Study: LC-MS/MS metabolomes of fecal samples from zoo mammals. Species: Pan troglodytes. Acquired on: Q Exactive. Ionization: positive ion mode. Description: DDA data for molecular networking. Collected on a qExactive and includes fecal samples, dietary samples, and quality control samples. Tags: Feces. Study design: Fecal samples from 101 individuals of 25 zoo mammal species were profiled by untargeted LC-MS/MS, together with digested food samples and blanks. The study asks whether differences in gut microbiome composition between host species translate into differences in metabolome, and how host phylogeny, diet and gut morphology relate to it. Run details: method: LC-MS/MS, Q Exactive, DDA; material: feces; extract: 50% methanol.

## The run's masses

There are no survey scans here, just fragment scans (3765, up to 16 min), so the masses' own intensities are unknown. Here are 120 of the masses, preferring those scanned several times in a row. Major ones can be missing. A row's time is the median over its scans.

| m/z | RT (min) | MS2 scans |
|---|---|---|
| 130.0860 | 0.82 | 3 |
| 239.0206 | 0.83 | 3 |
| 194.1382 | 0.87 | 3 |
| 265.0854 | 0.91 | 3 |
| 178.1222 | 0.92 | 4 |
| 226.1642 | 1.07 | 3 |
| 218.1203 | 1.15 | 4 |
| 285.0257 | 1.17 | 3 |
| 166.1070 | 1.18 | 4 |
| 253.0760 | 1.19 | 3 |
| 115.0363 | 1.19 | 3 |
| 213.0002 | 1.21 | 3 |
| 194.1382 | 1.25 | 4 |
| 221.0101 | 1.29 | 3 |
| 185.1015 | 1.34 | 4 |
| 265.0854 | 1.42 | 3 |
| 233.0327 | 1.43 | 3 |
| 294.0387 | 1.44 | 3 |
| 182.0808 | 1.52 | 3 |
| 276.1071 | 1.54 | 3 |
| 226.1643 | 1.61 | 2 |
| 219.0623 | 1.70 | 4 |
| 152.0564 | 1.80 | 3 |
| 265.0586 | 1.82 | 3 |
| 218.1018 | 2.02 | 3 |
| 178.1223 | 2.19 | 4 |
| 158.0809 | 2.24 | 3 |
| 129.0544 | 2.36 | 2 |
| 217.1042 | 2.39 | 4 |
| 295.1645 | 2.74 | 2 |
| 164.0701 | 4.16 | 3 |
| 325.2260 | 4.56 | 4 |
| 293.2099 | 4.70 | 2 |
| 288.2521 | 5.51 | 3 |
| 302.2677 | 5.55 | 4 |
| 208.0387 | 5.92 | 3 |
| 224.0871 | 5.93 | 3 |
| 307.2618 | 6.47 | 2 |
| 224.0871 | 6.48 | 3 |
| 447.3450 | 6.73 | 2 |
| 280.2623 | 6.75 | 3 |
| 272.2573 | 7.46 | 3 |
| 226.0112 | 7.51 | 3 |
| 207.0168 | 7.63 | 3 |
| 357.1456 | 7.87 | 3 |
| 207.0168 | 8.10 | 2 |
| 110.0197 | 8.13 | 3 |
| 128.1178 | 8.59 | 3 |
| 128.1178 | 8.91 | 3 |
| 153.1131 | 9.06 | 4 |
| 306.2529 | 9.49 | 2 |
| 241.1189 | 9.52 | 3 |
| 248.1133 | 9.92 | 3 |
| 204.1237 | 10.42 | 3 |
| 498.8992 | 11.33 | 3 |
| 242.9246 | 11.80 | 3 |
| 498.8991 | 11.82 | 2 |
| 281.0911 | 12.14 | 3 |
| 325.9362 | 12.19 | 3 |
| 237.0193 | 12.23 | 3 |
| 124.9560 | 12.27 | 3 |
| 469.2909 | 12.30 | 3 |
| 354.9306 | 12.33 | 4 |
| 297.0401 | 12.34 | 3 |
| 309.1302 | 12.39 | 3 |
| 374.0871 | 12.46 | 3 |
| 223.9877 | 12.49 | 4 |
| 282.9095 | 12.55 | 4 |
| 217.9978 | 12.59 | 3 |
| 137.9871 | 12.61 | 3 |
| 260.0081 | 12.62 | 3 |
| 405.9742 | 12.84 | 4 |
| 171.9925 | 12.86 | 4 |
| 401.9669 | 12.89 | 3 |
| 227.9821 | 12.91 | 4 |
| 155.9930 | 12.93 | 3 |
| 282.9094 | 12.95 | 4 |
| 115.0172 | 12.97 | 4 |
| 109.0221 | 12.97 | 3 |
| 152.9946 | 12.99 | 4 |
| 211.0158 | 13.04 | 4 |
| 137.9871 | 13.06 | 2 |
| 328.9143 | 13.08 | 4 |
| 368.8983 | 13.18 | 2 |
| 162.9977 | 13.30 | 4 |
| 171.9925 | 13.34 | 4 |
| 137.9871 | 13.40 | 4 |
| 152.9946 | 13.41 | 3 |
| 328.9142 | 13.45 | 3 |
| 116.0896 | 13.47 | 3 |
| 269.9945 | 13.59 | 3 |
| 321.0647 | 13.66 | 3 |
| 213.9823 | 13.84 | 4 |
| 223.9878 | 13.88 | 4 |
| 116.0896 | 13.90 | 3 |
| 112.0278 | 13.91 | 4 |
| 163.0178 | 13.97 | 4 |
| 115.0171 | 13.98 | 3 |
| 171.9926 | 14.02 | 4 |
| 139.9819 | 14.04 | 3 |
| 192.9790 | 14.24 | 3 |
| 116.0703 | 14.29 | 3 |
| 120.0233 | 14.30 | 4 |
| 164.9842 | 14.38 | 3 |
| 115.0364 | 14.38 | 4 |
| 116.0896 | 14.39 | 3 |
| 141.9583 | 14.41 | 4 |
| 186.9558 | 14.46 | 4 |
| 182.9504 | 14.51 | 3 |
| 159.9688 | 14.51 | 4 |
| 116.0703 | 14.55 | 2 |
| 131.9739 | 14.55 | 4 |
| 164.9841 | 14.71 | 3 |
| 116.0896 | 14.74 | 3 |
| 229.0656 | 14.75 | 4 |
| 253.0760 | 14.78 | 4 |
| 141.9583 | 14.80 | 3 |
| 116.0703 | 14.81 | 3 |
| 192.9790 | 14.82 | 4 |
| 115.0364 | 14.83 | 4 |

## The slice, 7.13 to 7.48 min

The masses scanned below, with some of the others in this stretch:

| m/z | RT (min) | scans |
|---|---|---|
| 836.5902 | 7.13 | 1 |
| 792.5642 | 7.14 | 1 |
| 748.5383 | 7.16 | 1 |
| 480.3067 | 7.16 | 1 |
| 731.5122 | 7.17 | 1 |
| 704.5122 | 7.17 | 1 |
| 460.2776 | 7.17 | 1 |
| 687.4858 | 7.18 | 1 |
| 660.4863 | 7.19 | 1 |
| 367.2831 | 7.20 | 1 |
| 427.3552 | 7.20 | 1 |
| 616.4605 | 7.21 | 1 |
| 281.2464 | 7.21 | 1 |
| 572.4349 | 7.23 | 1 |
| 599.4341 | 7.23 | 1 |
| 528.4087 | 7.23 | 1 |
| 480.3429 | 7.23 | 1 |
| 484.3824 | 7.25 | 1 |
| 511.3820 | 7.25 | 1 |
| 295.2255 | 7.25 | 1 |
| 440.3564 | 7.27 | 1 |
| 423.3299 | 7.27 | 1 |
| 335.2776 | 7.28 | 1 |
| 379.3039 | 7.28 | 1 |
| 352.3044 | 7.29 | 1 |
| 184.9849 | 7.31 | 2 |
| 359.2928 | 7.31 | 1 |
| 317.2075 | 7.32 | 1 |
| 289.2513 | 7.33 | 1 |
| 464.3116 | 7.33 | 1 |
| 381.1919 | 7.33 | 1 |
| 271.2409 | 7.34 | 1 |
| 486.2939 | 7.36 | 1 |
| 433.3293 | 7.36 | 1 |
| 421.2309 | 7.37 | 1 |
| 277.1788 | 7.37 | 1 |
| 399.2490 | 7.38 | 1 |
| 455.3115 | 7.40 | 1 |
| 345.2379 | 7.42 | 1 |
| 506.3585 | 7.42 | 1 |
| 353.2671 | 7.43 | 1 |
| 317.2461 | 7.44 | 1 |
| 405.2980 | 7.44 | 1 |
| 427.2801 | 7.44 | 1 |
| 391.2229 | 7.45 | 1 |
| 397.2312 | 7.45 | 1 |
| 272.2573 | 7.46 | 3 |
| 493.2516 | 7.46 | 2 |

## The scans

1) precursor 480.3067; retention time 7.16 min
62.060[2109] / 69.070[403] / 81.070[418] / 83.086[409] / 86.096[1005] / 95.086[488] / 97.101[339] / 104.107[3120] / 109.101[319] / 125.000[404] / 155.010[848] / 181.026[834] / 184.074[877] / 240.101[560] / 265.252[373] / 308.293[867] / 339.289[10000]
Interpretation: Ion formula C23H47NO7P+; adduct and structure open. (p = 1.00) Class: Glycerophospholipids.

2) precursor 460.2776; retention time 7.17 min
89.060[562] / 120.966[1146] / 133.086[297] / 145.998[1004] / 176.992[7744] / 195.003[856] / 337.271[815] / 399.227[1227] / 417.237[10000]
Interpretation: Tentatively the lipid LPE O-16:1 (C21H44NO6P, [M+Na]+). (p = 0.54)

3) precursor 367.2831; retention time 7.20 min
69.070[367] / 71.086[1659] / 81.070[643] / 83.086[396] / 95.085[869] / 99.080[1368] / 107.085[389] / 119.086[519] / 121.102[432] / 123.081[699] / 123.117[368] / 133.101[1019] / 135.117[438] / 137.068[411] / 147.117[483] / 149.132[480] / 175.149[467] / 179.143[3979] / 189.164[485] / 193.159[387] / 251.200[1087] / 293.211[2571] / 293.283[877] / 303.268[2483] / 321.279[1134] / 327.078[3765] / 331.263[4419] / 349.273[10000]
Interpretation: C22H39O4+; most likely C22H38O4 as [M+H]+. No structure assigned. (p = 0.91)

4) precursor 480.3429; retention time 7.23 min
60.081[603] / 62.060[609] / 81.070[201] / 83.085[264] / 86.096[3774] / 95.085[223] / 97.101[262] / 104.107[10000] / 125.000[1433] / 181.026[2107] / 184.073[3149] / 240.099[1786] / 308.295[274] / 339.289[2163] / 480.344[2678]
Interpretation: C24H51NO6P+; most likely C24H50NO6P as [M+H]+. No structure assigned. (p = 0.94) Class: Glycerophospholipids.

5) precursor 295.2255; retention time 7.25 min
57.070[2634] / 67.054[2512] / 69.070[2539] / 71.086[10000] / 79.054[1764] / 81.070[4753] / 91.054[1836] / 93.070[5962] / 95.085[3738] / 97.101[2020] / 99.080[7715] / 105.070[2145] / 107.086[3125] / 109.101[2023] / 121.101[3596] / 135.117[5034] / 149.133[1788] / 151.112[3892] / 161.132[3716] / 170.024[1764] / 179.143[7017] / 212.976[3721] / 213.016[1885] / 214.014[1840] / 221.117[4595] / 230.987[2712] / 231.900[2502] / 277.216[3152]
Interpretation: [M+H]+ of C18H30O3. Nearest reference: FA 18:3;O; the fit is partial. The places of the oxygens and of any double bond are not determined.

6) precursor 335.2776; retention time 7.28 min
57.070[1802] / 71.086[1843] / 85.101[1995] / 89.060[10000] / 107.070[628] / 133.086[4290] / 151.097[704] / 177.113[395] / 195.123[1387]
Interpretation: Tentatively 2-[2-[2-(2-decoxyethoxy)ethoxy]ethoxy]ethanol, CCCCCCCCCCOCCOCCOCCOCCO or a related isomer (C18H38O5, [M+H]+). (p = 0.70) Class: Organooxygen compounds.

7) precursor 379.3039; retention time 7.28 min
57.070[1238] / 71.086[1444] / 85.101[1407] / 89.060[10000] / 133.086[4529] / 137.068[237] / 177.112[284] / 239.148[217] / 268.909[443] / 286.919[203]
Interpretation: Tentatively 2-[2-[2-[2-(2-decoxyethoxy)ethoxy]ethoxy]ethoxy]ethanol, CCCCCCCCCCOCCOCCOCCOCCOCCO or a related isomer (C20H42O6, [M+H]+). (p = 0.62) Class: Organooxygen compounds.

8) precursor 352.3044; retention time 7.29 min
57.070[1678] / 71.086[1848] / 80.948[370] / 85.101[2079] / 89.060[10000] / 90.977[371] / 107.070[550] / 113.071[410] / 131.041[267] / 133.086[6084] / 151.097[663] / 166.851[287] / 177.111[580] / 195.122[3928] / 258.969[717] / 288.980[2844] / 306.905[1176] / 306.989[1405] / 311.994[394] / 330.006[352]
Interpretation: Appears at about the same time as scan 6, and the two masses fit one molecule, C18H38O5, as [M+H]+ there and [M+NH4]+ here. Tentatively 2-[2-[2-(2-decoxyethoxy)ethoxy]ethoxy]ethanol, CCCCCCCCCCOCCOCCOCCOCCO or a related isomer (C18H38O5, [M+NH4]+). (p = 0.56) Class: Organooxygen compounds.

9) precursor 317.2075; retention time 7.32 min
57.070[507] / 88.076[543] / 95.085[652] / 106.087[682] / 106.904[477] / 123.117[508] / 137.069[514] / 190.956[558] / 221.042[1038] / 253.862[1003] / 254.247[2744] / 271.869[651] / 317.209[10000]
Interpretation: Elutes with scan 5, and the two masses fit one molecule, C18H30O3, as [M+H]+ there and [M+Na]+ here. That would make the ion C18H30NaO3+.

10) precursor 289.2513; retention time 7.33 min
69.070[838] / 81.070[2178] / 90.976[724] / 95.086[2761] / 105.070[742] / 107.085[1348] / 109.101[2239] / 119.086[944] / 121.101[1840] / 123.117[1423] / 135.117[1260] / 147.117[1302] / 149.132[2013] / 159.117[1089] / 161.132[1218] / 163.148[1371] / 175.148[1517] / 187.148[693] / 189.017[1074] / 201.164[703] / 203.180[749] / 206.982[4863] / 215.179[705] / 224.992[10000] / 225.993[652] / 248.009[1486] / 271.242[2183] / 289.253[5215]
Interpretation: Losses from the precursor: H2O to 271.242. Ion formula C20H33O+; adduct and structure open. (p = 1.00)

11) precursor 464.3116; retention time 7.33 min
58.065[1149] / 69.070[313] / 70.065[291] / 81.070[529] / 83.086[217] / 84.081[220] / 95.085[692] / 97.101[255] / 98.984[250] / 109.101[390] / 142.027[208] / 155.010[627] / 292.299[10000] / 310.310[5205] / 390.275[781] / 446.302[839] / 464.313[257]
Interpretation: C23H47NO6P+; most likely C23H46NO6P as [M+H]+. No structure assigned. (p = 0.97). Class: Glycerophospholipids.
Chance of each structure for C23H46NO6P [M+H]+:
CCCCCC=CCC=CCCCCCCCCNCCOP(=O)(O)OCC(O)CO (in silico) (13%)
not listed (87%)

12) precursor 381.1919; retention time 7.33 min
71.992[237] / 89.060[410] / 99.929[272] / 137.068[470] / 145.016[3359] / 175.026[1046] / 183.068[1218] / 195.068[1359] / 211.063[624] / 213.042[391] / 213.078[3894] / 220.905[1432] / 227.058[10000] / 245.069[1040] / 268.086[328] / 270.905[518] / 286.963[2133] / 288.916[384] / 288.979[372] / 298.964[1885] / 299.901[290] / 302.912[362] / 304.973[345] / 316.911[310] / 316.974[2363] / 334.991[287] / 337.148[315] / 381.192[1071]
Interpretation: Ranked ion formulas (unconfirmed): C19H30N2O4P+ 0.15.

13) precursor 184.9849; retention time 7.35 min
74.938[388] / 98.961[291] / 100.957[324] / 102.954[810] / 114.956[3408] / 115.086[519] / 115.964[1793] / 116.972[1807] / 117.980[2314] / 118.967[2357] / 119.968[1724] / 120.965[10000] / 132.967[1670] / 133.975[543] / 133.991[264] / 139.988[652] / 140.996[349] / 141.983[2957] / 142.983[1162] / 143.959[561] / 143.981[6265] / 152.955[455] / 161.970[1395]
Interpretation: Likely inorganic or metal-containing ion. (p = 0.80)

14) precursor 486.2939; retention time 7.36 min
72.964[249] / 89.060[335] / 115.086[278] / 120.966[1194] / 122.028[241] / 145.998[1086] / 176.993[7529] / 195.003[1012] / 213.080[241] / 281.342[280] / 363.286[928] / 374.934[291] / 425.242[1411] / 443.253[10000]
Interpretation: Comes out with scan 11, and together they fit one molecule, C23H46NO6P, as [M+H]+ there and [M+Na]+ here. Probably LPE O-18:2, C23H46NO6P, as [M+Na]+. (p = 0.90)

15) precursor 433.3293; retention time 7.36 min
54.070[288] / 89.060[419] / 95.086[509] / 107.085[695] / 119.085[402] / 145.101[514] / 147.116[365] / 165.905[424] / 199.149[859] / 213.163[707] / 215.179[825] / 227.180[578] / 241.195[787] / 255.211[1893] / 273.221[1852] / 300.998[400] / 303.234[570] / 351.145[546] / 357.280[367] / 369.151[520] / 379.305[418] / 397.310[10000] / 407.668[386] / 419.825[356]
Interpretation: Losses from the precursor: 2 H2O to 397.310. C27H45O4+; most likely C27H44O4 as [M+H]+. No structure assigned. A better scan would help confirm this. (p = 0.89)

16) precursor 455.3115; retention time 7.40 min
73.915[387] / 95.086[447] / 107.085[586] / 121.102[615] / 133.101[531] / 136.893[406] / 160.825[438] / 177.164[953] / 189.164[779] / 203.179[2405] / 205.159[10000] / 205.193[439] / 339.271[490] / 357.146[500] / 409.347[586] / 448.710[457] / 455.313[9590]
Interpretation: Appears at about the same time as scan 15, and together they fit one molecule, C27H44O4, as [M+H]+ there and [M+Na]+ here. That would make the ion C27H44NaO4+.

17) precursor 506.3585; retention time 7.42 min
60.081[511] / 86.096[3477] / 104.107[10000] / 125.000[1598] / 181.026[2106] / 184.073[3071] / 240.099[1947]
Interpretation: Lipid LPC O-18:2 (C26H52NO6P, [M+H]+); chains and positions are not fixed. (p = 0.93)

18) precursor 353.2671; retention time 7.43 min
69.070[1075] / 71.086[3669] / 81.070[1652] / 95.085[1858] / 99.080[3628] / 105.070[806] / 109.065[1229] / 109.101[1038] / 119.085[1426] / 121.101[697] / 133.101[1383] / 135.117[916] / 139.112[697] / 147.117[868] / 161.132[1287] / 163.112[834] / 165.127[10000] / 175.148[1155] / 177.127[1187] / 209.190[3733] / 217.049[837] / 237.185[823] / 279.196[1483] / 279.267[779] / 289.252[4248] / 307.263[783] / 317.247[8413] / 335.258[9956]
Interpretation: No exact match. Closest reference: FA 18:2;O ([M+H]+ 297.2424), shifted by +56.0262 (+C3H4O). (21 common, 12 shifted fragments) So [M+H]+ of C21H36O4. The link is tentative.

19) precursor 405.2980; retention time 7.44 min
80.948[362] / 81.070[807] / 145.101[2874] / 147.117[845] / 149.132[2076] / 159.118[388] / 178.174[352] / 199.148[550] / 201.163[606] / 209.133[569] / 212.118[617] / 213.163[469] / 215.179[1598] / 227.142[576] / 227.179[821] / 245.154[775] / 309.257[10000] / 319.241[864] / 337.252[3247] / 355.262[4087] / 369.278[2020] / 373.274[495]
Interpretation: Losses from the precursor: 2 H2O to 369.278. [M+H]+ of C25H40O4; best candidate, uncertain: methyl (3alpha)-3-hydroxy-12-oxocholan-24-oate, COC(=O)CCC(C)C1CCC2C3CCC4CC(O)CCC4(C)C3CC(=O)C12C. (p = 0.52). Class: Steroids and steroid derivatives.
Chance of each structure for C25H40O4 [M+H]+:
methyl (3alpha)-3-hydroxy-12-oxocholan-24-oate, COC(=O)CCC(C)C1CCC2C3CCC4CC(O)CCC4(C)C3CC(=O)C12C (52%)
COC1CCC2(C)C(CCC3C2CC(=O)C2(C)C(C(C)CCC(=O)O)CCC32)C1 (9%)
COC(=O)CCC(C)C1CCC2C3CCC4CCCCC4(C)C3C(O)C(=O)C12C (8%)
COC(=O)CCC(C)C1CCC2C3C(=O)CC4CC(O)CCC4(C)C3CCC12C (4%)
not listed (27%)

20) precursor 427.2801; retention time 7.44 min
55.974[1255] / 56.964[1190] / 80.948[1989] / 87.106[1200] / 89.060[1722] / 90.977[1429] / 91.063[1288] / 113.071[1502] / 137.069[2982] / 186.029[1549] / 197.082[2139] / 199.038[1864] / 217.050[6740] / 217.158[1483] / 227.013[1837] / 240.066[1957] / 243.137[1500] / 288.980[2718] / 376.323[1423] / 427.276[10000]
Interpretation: Comes out with scan 19, and together they fit one molecule, C25H40O4, as [M+H]+ there and [M+Na]+ here. The ion is then C25H40NaO4+.

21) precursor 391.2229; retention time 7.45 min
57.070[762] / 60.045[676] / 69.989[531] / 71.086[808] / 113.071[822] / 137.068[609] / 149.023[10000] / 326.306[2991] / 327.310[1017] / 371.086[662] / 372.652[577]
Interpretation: Appears at about the same time as scan 18, and the two masses fit one molecule, C21H36O4, as [M+H]+ there and [M+K]+ here. So this ion is probably C21H36KO4+.

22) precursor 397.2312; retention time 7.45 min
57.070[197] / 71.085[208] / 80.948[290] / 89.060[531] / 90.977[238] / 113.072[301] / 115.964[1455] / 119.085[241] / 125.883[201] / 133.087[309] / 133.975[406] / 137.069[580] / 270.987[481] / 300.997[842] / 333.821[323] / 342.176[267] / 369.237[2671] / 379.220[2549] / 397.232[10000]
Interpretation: Elutes with scan 18, and the two masses fit one molecule, C21H36O4, as [M+H]+ there and [M+2Na-H]+ here. Without that clue: Losses from the precursor: CO to 369.237. Low-mass fragments fit 119.085 C9H11+, 89.060 C4H9O2+, 71.085 C5H11+, 57.070 C4H9+. Often a marker: 89.060 (polyethylene glycol unit); isomers are possible.

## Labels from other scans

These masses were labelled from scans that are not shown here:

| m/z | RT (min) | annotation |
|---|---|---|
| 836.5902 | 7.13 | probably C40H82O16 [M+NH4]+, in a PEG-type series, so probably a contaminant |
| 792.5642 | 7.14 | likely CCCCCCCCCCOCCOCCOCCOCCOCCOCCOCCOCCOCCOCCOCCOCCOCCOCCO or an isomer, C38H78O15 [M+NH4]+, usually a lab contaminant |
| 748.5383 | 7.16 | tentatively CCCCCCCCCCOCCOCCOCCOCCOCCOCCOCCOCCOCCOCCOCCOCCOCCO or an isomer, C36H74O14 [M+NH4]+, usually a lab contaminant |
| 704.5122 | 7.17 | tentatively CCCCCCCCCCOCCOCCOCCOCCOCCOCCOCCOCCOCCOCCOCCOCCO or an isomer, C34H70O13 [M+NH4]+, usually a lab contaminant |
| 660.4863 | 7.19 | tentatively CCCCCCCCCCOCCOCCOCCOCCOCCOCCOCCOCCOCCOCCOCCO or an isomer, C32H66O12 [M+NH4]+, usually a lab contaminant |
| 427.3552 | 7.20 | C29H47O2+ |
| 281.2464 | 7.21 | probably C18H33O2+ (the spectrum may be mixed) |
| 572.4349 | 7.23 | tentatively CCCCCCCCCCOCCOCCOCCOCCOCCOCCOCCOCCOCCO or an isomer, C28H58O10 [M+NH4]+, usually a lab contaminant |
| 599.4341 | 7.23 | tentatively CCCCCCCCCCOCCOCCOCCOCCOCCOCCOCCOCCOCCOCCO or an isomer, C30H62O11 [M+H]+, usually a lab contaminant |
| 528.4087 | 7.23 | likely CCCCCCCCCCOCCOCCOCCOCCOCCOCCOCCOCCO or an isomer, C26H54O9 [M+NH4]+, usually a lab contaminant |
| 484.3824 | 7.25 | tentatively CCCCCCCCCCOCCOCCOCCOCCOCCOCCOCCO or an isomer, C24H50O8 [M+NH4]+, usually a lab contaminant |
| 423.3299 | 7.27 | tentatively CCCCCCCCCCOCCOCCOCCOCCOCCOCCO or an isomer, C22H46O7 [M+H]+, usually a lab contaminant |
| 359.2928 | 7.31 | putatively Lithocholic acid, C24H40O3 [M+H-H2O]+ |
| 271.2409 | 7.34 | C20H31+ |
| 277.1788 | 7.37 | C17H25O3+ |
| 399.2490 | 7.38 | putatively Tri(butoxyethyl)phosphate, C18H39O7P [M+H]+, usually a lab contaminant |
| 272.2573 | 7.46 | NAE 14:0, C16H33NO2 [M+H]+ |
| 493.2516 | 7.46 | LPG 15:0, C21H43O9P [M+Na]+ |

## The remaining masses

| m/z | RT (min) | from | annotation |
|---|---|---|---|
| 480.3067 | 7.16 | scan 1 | C23H47NO7P+ |
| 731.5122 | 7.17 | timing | probably [M+H]+ of the molecule that gives 748.5383 (C36H74O14), usually a lab contaminant |
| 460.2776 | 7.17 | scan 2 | tentatively LPE O-16:1, C21H44NO6P [M+Na]+ |
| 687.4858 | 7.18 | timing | probably [M+H]+ of the molecule that gives 704.5122 (C34H70O13), usually a lab contaminant |
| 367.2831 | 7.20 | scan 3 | probably C22H38O4 [M+H]+ |
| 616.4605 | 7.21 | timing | probably [M+NH4]+ of the molecule that gives 599.4341 (tentatively CCCCCCCCCCOCCOCCOCCOCCOCCOCCOCCOCCOCCOCCO or an isomer), usually a lab contaminant |
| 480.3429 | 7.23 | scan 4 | probably C24H50NO6P [M+H]+ |
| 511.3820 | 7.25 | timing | probably [M+H]+ of the molecule that gives 528.4087 (likely CCCCCCCCCCOCCOCCOCCOCCOCCOCCOCCOCCO or an isomer), usually a lab contaminant |
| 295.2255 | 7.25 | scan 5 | tentatively FA 18:3;O or an isomer, C18H30O3 [M+H]+ |
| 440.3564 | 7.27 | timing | probably [M+NH4]+ of the molecule that gives 423.3299 (tentatively CCCCCCCCCCOCCOCCOCCOCCOCCOCCO or an isomer), usually a lab contaminant |
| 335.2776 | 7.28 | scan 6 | tentatively 2-[2-[2-(2-decoxyethoxy)ethoxy]ethoxy]ethanol or an isomer, C18H38O5 [M+H]+, usually a lab contaminant |
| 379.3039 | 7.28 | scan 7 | tentatively 2-[2-[2-[2-(2-decoxyethoxy)ethoxy]ethoxy]ethoxy]ethanol or an isomer, C20H42O6 [M+H]+, usually a lab contaminant |
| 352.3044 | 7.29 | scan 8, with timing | probably [M+NH4]+ of the molecule that gives 335.2776 (C18H38O5), usually a lab contaminant |
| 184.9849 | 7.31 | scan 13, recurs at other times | probably an inorganic or metal-containing ion (perhaps background, or a peak's tail) |
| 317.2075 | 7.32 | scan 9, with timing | probably [M+Na]+ of the molecule that gives 295.2255 (tentatively FA 18:3;O or an isomer) |
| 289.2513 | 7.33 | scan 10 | C20H33O+ |
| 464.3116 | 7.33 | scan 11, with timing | probably [M+H]+ of the molecule that gives 486.2939 (likely LPE O-18:2) |
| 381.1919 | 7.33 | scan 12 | unlabelled |
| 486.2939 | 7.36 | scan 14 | likely LPE O-18:2, C23H46NO6P [M+Na]+ |
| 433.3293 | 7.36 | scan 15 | probably C27H44O4 [M+H]+ |
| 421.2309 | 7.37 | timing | probably [M+Na]+ of the molecule that gives 399.2490 (putatively Tri(butoxyethyl)phosphate), usually a lab contaminant |
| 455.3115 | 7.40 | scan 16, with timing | probably [M+Na]+ of the molecule that gives 433.3293 (C27H44O4) |
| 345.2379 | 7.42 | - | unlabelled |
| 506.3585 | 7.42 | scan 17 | LPC O-18:2, C26H52NO6P [M+H]+ |
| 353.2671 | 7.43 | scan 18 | probably C21H36O4 [M+H]+ |
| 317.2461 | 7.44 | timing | probably [M+H-2H2O]+ of the molecule that gives 353.2671 (C21H36O4) |
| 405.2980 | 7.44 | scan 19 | tentatively methyl (3alpha)-3-hydroxy-12-oxocholan-24-oate, C25H40O4 [M+H]+ |
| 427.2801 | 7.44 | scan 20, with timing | probably [M+Na]+ of the molecule that gives 405.2980 (C25H40O4) |
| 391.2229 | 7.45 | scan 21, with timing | probably [M+K]+ of the molecule that gives 353.2671 (C21H36O4) |
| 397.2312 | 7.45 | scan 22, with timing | probably [M+2Na-H]+ of the molecule that gives 353.2671 (C21H36O4) |

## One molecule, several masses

- At 7.16 min, 2 masses probably come from one molecule, tentatively CCCCCCCCCCOCCOCCOCCOCCOCCOCCOCCOCCOCCOCCOCCOCCOCCO or an isomer (C36H74O14), usually a lab contaminant: 748.5383 [M+NH4]+ and 731.5122 [M+H]+.
- At 7.17 min, 2 masses probably come from one molecule, tentatively CCCCCCCCCCOCCOCCOCCOCCOCCOCCOCCOCCOCCOCCOCCOCCO or an isomer (C34H70O13), usually a lab contaminant: 704.5122 [M+NH4]+ and 687.4858 [M+H]+.
- At 7.23 min, 2 masses probably come from one molecule, tentatively CCCCCCCCCCOCCOCCOCCOCCOCCOCCOCCOCCOCCOCCO or an isomer (C30H62O11), usually a lab contaminant: 599.4341 [M+H]+ and 616.4605 [M+NH4]+.
- At 7.23 min, 2 masses probably come from one molecule, likely CCCCCCCCCCOCCOCCOCCOCCOCCOCCOCCOCCO or an isomer (C26H54O9), usually a lab contaminant: 528.4087 [M+NH4]+ and 511.3820 [M+H]+.
- At 7.25 min, 2 masses probably come from one molecule, tentatively FA 18:3;O or an isomer (C18H30O3): 295.2255 [M+H]+ and 317.2075 [M+Na]+.
- At 7.27 min, 2 masses probably come from one molecule, tentatively CCCCCCCCCCOCCOCCOCCOCCOCCOCCO or an isomer (C22H46O7), usually a lab contaminant: 423.3299 [M+H]+ and 440.3564 [M+NH4]+.
- At 7.28 min, 2 masses probably come from one molecule, tentatively 2-[2-[2-(2-decoxyethoxy)ethoxy]ethoxy]ethanol or an isomer (C18H38O5), usually a lab contaminant: 335.2776 [M+H]+ and 352.3044 [M+NH4]+.
- At 7.36 min, 2 masses probably come from one molecule, likely LPE O-18:2 (C23H46NO6P): 486.2939 [M+Na]+ and 464.3116 [M+H]+.
- At 7.36 min, 2 masses probably come from one molecule, C27H44O4: 433.3293 [M+H]+ and 455.3115 [M+Na]+.
- At 7.38 min, 2 masses probably come from one molecule, putatively Tri(butoxyethyl)phosphate (C18H39O7P), usually a lab contaminant: 399.2490 [M+H]+ and 421.2309 [M+Na]+.
- At 7.43 min, 4 masses probably come from one molecule, C21H36O4: 353.2671 [M+H]+, 391.2229 [M+K]+, 317.2461 [M+H-2H2O]+ and 397.2312 [M+2Na-H]+.
- At 7.44 min, 2 masses probably come from one molecule, tentatively methyl (3alpha)-3-hydroxy-12-oxocholan-24-oate (C25H40O4): 405.2980 [M+H]+ and 427.2801 [M+Na]+.